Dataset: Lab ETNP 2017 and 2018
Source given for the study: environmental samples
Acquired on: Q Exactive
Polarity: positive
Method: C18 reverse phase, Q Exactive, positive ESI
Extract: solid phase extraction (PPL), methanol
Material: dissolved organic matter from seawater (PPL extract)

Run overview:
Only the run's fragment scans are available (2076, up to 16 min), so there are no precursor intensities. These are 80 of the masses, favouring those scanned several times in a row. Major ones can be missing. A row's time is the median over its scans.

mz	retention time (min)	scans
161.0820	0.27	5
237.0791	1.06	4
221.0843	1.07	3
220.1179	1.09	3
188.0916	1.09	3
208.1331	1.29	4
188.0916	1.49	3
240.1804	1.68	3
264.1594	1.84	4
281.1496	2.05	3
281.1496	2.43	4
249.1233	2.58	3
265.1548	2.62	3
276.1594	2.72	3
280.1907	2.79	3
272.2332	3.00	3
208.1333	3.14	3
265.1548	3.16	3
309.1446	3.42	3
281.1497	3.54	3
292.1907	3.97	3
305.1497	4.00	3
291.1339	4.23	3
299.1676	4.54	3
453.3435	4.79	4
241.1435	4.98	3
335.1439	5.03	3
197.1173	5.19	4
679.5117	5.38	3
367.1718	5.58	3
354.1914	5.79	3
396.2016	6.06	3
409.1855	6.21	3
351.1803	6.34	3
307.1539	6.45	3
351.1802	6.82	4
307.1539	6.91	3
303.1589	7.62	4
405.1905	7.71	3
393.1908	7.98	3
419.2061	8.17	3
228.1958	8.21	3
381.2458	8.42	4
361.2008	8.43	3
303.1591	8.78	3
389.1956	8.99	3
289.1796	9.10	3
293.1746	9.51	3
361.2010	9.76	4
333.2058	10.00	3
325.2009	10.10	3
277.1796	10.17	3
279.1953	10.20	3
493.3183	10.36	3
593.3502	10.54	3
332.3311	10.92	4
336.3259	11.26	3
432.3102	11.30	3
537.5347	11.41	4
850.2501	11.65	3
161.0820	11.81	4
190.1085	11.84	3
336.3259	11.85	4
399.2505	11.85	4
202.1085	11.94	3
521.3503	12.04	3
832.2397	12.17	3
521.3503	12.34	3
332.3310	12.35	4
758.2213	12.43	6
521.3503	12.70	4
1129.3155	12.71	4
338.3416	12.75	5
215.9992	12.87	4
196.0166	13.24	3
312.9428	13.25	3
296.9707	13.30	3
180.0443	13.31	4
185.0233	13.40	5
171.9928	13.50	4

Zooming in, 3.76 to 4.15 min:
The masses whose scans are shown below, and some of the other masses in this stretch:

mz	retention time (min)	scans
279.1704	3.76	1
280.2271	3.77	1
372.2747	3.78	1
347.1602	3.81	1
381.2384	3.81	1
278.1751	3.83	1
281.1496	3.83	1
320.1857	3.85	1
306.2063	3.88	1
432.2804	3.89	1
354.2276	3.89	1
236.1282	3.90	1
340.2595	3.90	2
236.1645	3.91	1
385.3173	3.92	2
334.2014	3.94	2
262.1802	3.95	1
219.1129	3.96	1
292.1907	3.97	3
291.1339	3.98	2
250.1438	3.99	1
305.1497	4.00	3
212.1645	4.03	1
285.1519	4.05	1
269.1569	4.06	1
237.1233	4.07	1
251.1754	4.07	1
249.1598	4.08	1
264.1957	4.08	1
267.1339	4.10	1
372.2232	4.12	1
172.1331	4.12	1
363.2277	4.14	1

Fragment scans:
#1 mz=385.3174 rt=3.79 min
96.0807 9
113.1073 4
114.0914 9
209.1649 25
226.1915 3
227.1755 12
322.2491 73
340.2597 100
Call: Mass differences fit C2H7N to 340.2597. Formula candidates: C20H41N4O3+, score 0.80. The first would be C20H40N4O3 as [M+H]+. Assuming C20H41N4O3+: assigned ions: 340.2597 C18H34N3O3+, 322.2491 C18H32N3O2+. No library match.

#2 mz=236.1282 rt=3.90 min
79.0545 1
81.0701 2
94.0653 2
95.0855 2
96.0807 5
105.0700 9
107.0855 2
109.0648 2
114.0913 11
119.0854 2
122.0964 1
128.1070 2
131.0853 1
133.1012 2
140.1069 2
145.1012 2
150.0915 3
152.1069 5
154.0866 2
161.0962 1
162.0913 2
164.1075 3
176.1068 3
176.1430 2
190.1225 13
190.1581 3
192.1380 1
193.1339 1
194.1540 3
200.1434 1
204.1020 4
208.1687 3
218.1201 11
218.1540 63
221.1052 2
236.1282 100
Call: Mass differences fit CH2O2 to 190.1225. Composition C13H18NO3+; not identified further.

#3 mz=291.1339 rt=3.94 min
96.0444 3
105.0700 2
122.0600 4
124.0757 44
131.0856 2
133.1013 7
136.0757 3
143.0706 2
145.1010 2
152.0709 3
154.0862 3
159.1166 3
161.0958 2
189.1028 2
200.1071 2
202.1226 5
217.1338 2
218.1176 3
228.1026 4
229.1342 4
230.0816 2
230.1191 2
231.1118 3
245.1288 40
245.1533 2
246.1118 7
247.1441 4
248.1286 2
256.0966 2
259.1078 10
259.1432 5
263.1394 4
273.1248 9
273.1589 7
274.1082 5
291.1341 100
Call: Fragments: 259.1078 C14H15N2O3+, 246.1118 C14H16NO3+, 245.1288 C14H17N2O2+, 124.0757 C7H10NO+. Composition C15H19N2O4+; not identified further.

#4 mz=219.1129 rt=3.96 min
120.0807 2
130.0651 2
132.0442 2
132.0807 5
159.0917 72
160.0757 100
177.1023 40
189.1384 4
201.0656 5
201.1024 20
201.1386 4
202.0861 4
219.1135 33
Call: Fragment formulas: 177.1023 C10H13N2O+, 160.0757 C10H10NO+, 159.0917 C10H11N2+. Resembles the [M+H]+ spectrum of C5:0 Serotonin (CCCCC(=O)NCCc1c[nH]c2ccc(O)cc12, m/z 261.1598); the precursor differs by -C3H6. So [M+H]+ of C12H14N2O2. Treat the relationship as a lead only.

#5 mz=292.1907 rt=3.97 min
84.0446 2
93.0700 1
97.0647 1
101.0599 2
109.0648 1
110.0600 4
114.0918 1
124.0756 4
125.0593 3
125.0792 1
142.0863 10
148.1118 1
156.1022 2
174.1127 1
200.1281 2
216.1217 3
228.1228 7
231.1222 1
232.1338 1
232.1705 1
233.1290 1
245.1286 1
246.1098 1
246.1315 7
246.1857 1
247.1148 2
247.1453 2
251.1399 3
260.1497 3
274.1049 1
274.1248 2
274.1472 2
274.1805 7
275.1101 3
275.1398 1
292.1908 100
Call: Peaks explained: 274.1805 C17H24NO2+, 142.0863 C7H12NO2+. Composition C17H26NO3+; not identified further.

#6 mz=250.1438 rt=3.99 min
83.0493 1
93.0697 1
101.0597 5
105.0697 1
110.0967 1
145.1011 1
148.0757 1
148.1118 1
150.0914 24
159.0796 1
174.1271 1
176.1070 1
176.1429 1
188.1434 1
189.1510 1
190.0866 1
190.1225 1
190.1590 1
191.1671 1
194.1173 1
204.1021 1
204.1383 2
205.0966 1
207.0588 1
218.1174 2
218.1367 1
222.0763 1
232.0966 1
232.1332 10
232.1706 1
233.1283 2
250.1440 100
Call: Assigned product ions: 232.1332 C14H18NO2+, 218.1174 C13H16NO2+, 204.1383 C13H18NO+, 190.1225 C12H16NO+, 150.0914 C9H12NO+, 101.0597 C5H9O2+. Composition C14H20NO3+; not identified further.

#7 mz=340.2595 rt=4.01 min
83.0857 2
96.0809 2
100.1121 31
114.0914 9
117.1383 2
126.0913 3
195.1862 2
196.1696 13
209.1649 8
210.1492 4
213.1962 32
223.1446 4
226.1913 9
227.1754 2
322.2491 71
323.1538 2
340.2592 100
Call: Assigned product ions: 322.2491 C18H32N3O2+, 226.1913 C12H24N3O+, 213.1962 C12H25N2O+, 196.1696 C12H22NO+, 114.0914 C6H12NO+, 100.1121 C6H14N+. Composition C18H34N3O3+; not identified further. Class: Lactams.

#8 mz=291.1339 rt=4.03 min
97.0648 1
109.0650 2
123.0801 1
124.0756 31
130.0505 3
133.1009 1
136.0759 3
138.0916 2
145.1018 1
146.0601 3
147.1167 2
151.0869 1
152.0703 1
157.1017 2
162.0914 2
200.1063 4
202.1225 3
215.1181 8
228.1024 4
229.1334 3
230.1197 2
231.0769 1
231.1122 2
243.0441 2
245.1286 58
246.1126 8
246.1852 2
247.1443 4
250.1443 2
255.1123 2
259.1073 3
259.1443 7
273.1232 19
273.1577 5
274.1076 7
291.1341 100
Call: Assigned product ions: 273.1232 C15H17N2O3+, 245.1286 C14H17N2O2+, 124.0756 C7H10NO+. Composition C15H19N2O4+; not identified further.

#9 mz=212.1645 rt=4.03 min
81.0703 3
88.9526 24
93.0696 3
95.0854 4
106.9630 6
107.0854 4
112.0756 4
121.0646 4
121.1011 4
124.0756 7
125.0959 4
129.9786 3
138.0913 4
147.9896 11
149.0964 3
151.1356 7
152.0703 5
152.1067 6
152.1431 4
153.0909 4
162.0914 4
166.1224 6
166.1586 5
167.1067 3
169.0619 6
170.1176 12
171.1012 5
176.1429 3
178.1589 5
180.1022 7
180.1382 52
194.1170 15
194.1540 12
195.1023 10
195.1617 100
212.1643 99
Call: Mass differences fit H2O to 194.1540, CH4O to 180.1382, C3H6 to 170.1176. Fragments: 194.1540 C12H20NO+, 180.1382 C11H18NO+. Likely formula C12H21NO2 ([M+H]+, ion C12H22NO2+).

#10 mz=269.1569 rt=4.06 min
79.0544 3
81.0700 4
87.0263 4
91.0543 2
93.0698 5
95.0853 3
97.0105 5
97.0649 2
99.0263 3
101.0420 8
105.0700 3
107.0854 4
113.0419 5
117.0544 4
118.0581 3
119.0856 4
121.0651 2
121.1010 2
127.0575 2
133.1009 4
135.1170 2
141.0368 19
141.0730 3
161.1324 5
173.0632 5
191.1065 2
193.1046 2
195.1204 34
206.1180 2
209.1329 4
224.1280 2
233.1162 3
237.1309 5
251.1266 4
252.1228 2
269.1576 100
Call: Mass differences fit CH4O to 237.1309. Fragment formulas: 195.1204 C12H19S+, 141.0368 C7H9OS+. Best ion formula, uncertain: C15H25O2S+.

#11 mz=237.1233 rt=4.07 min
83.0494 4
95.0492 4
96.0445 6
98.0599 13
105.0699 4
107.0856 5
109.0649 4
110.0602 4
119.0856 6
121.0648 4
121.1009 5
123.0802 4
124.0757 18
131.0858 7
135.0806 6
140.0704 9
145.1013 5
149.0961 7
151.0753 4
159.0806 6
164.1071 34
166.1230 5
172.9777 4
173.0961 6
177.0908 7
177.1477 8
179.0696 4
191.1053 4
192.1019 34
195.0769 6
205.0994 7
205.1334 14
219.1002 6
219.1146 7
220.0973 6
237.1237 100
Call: Assigned product ions: 192.1019 C11H14NO2+, 164.1071 C10H14NO+, 140.0704 C7H10NO2+, 131.0858 C10H11+, 124.0757 C7H10NO+, 98.0599 C5H8NO+. Best ion formula, uncertain: C12H17N2O3+.

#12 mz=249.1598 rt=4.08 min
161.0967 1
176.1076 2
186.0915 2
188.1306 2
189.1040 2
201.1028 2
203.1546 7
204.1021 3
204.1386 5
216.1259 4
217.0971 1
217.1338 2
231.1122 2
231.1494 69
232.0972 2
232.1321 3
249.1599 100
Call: Fragments: 231.1494 C14H19N2O+, 204.1386 C13H18NO+, 203.1546 C13H19N2+. Composition C14H21N2O2+; not identified further.

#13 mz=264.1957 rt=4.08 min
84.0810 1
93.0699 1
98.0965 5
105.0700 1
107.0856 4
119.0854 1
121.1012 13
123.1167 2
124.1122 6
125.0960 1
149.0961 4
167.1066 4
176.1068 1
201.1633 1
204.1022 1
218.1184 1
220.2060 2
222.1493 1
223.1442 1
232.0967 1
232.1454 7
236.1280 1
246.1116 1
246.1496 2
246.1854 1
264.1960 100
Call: Assigned ions: 124.1122 C8H14N+, 98.0965 C6H12N+. Composition C16H26NO2+; not identified further.

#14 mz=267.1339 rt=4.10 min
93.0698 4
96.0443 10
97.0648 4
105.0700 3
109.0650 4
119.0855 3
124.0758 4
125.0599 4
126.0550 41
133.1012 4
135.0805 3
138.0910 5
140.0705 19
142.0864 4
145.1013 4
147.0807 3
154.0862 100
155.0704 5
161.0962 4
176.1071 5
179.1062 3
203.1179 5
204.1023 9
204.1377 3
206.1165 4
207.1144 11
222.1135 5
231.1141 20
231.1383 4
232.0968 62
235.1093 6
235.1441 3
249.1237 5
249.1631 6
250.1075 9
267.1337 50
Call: Peaks explained: 232.0968 C13H14NO3+, 154.0862 C8H12NO2+, 140.0705 C7H10NO2+, 126.0550 C6H8NO2+. Composition C13H19N2O4+; not identified further.

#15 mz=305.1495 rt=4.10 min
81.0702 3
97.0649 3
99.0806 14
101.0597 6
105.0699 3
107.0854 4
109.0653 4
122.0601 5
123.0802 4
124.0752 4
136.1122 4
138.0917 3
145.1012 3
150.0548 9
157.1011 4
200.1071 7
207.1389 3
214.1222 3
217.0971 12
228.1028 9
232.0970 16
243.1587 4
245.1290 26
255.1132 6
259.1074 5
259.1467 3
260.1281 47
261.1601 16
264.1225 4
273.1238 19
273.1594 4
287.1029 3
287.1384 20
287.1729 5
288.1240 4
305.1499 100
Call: Fragment formulas: 287.1384 C16H19N2O3+, 273.1238 C15H17N2O3+, 260.1281 C15H18NO3+, 245.1290 C14H17N2O2+. Composition C16H21N2O4+; not identified further.

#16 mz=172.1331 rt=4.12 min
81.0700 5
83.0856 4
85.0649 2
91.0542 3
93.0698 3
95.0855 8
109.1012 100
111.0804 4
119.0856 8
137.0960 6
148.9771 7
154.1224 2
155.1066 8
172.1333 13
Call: Assigned product ions: 155.1066 C9H15O2+, 119.0856 C9H11+, 109.1012 C8H13+, 95.0855 C7H11+. Likely formula C9H14O2 ([M+NH4]+, ion C9H18NO2+).

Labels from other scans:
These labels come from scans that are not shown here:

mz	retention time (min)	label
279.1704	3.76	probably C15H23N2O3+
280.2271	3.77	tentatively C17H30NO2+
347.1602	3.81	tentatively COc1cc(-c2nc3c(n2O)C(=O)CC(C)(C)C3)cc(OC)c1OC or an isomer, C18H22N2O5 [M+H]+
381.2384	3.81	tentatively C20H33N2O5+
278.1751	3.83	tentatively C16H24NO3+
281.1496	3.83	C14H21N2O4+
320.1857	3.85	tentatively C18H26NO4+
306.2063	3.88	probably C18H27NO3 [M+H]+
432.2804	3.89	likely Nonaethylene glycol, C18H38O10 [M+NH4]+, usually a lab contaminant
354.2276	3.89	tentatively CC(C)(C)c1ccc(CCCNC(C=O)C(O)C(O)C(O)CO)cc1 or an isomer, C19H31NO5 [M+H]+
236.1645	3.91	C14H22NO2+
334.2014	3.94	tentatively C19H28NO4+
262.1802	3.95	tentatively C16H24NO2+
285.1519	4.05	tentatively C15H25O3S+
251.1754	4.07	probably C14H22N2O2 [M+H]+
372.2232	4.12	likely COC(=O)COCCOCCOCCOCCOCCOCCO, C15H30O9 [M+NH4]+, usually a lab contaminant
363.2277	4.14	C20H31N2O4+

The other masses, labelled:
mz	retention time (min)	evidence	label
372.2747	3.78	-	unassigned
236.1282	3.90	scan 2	probably C13H18NO3+
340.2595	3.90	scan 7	C18H34N3O3+
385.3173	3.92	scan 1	unassigned
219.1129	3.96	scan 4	probably C12H14N2O2 [M+H]+
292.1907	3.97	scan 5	C17H26NO3+
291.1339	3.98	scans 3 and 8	C15H19N2O4+
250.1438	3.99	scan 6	C14H20NO3+
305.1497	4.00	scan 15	C16H21N2O4+
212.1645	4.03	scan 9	probably C12H21NO2 [M+H]+
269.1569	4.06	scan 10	tentatively C15H25O2S+
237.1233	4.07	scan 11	tentatively C12H17N2O3+
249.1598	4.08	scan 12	C14H21N2O2+
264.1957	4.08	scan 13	C16H26NO2+
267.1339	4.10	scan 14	C13H19N2O4+
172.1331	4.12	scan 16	probably C9H14O2 [M+NH4]+